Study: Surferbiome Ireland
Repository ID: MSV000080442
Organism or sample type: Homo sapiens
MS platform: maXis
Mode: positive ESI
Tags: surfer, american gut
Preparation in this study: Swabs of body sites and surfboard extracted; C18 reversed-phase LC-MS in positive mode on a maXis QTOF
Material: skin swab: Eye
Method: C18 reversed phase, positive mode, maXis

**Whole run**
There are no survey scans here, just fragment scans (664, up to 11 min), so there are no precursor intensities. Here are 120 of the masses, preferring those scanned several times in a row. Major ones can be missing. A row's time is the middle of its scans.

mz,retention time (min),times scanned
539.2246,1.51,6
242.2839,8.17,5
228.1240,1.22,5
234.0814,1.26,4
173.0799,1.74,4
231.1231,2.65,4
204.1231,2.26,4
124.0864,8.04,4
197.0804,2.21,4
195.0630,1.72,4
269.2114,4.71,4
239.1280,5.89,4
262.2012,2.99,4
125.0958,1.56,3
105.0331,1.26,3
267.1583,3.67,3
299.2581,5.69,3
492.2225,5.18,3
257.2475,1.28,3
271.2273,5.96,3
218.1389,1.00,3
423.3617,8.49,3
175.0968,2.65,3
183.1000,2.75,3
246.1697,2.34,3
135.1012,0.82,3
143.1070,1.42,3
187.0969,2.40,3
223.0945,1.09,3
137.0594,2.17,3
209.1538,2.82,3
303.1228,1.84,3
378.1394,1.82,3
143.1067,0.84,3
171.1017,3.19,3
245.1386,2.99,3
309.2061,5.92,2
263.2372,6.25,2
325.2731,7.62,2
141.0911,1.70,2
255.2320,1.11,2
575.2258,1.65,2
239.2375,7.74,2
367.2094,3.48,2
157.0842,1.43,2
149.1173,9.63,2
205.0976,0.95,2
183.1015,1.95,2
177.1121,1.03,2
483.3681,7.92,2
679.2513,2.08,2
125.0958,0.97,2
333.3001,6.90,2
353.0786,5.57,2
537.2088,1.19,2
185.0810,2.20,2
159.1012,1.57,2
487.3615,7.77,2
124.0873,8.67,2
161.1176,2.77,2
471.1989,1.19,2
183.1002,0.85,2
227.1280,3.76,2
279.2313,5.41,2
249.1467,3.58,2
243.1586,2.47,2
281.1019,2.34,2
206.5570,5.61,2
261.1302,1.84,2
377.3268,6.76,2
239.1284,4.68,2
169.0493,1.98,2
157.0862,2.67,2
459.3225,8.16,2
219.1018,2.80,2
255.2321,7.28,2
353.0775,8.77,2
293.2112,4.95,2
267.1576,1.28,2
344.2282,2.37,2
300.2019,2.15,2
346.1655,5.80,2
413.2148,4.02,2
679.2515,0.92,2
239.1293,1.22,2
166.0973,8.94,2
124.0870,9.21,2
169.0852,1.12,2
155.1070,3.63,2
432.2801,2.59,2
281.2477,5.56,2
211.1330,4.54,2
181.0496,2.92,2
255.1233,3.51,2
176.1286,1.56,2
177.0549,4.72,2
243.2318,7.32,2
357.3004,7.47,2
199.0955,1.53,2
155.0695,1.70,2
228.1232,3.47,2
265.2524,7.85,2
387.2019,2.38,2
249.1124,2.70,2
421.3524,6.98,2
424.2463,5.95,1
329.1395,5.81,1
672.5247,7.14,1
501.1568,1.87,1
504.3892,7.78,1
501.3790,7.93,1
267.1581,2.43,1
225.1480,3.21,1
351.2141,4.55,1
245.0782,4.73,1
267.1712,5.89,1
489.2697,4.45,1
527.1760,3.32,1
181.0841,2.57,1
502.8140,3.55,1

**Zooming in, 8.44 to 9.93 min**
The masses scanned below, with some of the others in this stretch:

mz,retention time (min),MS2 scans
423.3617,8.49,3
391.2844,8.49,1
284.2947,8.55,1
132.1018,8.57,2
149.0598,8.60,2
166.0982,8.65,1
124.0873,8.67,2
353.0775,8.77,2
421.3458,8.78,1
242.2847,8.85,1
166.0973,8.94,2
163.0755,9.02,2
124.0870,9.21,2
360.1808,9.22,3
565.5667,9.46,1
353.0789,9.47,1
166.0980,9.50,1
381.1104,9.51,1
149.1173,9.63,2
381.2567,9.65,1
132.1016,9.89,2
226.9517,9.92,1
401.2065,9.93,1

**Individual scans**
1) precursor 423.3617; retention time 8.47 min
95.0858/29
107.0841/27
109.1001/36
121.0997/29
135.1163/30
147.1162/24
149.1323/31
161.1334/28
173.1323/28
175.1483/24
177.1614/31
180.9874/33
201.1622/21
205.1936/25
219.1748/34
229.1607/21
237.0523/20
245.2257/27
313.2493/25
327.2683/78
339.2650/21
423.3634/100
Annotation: Assigned product ions: 327.2683 C23H35O+, 219.1748 C15H23O+, 149.1323 C11H17+. Best ion formula, uncertain: C30H47O+.

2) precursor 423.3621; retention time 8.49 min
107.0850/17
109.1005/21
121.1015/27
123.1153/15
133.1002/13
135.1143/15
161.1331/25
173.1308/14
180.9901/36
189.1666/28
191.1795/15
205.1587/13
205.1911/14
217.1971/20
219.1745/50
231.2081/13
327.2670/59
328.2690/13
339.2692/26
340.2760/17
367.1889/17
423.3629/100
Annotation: C30H47O+; most likely C30H46O as [M+H]+. No structure assigned. Estimated probability 0.80.

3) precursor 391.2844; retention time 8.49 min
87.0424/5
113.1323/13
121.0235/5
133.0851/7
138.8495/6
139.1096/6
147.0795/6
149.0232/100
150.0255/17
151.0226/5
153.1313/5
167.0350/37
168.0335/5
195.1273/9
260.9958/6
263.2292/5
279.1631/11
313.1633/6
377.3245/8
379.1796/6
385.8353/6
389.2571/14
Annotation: Fragment formulas: 149.0232 C8H5O3+, 147.0795 C10H11O+, 113.1323 C8H17+. C24H39O4+; most likely C24H38O4 as [M+H]+. No structure assigned. Estimated probability 0.91. Likely class: Benzene and substituted derivatives.
Candidates for C24H38O4 [M+H]+, with the chance of each:
- 2-hexadecoxycarbonylbenzoic acid, CCCCCCCCCCCCCCCCOC(=O)c1ccccc1C(=O)O, p=0.04
- Dioctyl Phthalate, CCCCCCCCOC(=O)c1ccccc1C(=O)OCCCCCCCC, p=0.04
- bis(6-methylheptan-2-yl) benzene-1,2-dicarboxylate, CC(C)CCCC(C)OC(=O)c1ccccc1C(=O)OC(C)CCCC(C)C, p=0.03
- something else, p=0.89

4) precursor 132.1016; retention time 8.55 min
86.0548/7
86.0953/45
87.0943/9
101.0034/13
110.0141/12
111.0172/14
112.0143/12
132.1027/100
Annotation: Mass differences fit CH2O2 to 86.0953. Composition C6H14NO2+; not identified further. This scan alone may not settle the call.

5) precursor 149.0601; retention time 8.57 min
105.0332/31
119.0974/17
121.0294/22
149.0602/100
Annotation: Peaks explained: 121.0294 C7H5O2+, 105.0332 C7H5O+. C9H9O2+; most likely C9H8O2 as [M+H]+. No structure assigned. Estimated probability 0.93.
Candidates for C9H8O2 [M+H]+, with the chance of each:
- Vinyl benzoate, C=COC(=O)c1ccccc1, p=0.25
- 6,7-didehydro-3,4-dihydro-2H-benzo[b][1,4]dioxepine, c1ccc2c(c#1)OCCCO2, p=0.14
- something else, p=0.61

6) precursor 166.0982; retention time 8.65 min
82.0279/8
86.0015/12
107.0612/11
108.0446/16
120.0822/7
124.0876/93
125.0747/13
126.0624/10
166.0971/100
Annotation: Mass differences fit C2H2O to 124.0876. Fragment formulas: 124.0876 C6H10N3+, 108.0446 C6H6NO+, 107.0612 C6H7N2+, 82.0279 C4H4NO+. C8H12N3O+; most likely C8H11N3O as [M+H]+. No structure assigned. Estimated probability 0.82.

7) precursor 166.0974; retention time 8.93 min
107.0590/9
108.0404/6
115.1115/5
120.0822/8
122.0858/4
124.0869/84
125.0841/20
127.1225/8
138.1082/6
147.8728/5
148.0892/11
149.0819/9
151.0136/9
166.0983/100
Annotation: Mass differences fit C2H2O to 124.0869. C8H12N3O+; most likely C8H11N3O as [M+H]+. No structure assigned. This scan alone may not settle the call. Estimated probability 0.88.

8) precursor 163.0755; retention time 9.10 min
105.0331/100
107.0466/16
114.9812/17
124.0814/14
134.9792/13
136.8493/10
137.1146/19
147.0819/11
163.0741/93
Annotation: C10H11O2+; most likely C10H10O2 as [M+H]+. No structure assigned.

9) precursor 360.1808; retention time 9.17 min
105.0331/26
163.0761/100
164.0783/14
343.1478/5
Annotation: [M+NH4]+ of C20H22O5; best candidate, uncertain: Di(propylene glycol) dibenzoate, CC(COCC(C)OC(=O)c1ccccc1)OC(=O)c1ccccc1. Estimated probability 0.55. Likely class: Benzene and substituted derivatives. This scan alone may not settle the call.
Candidates for C20H22O5 [M+NH4]+, with the chance of each:
- Di(propylene glycol) dibenzoate, CC(COCC(C)OC(=O)c1ccccc1)OC(=O)c1ccccc1, p=0.55
- 2-(2-benzoyloxypropoxy)propyl benzoate, CC(COC(=O)c1ccccc1)OCC(C)OC(=O)c1ccccc1, p=0.09
- 2-(1-benzoyloxypropan-2-yloxy)propyl benzoate, CC(COC(=O)c1ccccc1)OC(C)COC(=O)c1ccccc1, p=0.04
- 3-(3-benzoyloxypropoxy)propyl benzoate, O=C(OCCCOCCCOC(=O)c1ccccc1)c1ccccc1, p=0.03
- something else, p=0.29

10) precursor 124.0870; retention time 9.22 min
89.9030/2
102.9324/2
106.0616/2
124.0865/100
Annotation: Best ion formula, uncertain: C6H10N3+. This scan alone may not settle the call.

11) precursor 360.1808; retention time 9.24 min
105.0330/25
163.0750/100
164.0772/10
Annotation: Best ion formula, uncertain: C20H26NO5+. This ion alone may not settle the call. Estimated probability 0.88.

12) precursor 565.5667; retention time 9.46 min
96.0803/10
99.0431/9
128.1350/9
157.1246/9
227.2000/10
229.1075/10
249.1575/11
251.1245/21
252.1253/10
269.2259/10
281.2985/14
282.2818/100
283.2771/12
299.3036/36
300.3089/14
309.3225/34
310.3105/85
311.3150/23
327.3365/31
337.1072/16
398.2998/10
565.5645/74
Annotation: Composition C36H73N2O2+; not identified further. This scan alone may not settle the call.

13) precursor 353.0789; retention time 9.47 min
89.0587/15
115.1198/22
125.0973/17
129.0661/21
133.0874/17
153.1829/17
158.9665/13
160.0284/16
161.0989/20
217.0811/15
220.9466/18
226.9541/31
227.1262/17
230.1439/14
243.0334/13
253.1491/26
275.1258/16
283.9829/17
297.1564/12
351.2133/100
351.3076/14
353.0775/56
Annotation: Fragments with one fitting formula: 89.0587 C4H9O2+.

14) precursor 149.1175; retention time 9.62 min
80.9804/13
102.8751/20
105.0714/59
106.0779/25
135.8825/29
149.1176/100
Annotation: Best ion formula, uncertain: C7H17O3+.

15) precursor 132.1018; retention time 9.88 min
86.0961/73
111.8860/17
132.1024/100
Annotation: C6H14NO2+; most likely C6H13NO2 as [M+H]+. No structure assigned. Estimated probability 0.95. Likely class: Carboxylic acids and derivatives.
Candidates for C6H13NO2 [M+H]+, with the chance of each:
- Isoleucine, CCC(C)C(N)C(=O)O, p=0.26
- Leucine, CC(C)CC(N)C(=O)O, p=0.05
- something else, p=0.69

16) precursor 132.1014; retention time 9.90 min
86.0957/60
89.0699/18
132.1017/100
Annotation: C6H14NO2+; most likely C6H13NO2 as [M+H]+. No structure assigned. Estimated probability 0.99. Likely class: Carboxylic acids and derivatives.
Candidates for C6H13NO2 [M+H]+, with the chance of each:
- Leucine, CC(C)CC(N)C(=O)O, p=0.13
- Isoleucine, CCC(C)C(N)C(=O)O, p=0.07
- something else, p=0.80

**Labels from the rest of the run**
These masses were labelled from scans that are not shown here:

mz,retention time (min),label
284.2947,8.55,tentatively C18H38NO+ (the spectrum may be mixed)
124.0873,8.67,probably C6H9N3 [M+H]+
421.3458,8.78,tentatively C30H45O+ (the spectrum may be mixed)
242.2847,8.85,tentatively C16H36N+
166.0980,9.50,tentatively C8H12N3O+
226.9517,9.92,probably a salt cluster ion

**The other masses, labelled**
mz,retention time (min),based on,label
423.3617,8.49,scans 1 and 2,probably C30H46O [M+H]+
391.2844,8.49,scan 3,probably C24H38O4 [M+H]+
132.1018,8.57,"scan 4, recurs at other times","probably C6H14NO2+ (perhaps background, or a peak's tail)"
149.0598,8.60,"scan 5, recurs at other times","probably C9H8O2 [M+H]+ (perhaps background, or a peak's tail)"
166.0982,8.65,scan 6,probably C8H11N3O [M+H]+
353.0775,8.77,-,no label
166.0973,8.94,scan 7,probably C8H11N3O [M+H]+
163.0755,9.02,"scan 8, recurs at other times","probably C10H10O2 [M+H]+ (perhaps background, or a peak's tail)"
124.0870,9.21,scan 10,tentatively C6H10N3+
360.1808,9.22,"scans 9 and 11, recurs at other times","tentatively Di(propylene glycol) dibenzoate, C20H22O5 [M+NH4]+, usually a lab contaminant (perhaps background, or a peak's tail)"
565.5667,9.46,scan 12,probably C36H73N2O2+
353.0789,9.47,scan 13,no label
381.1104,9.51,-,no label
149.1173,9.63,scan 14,tentatively C7H17O3+
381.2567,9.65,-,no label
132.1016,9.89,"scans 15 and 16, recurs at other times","probably C6H13NO2 [M+H]+ (perhaps background, or a peak's tail)"
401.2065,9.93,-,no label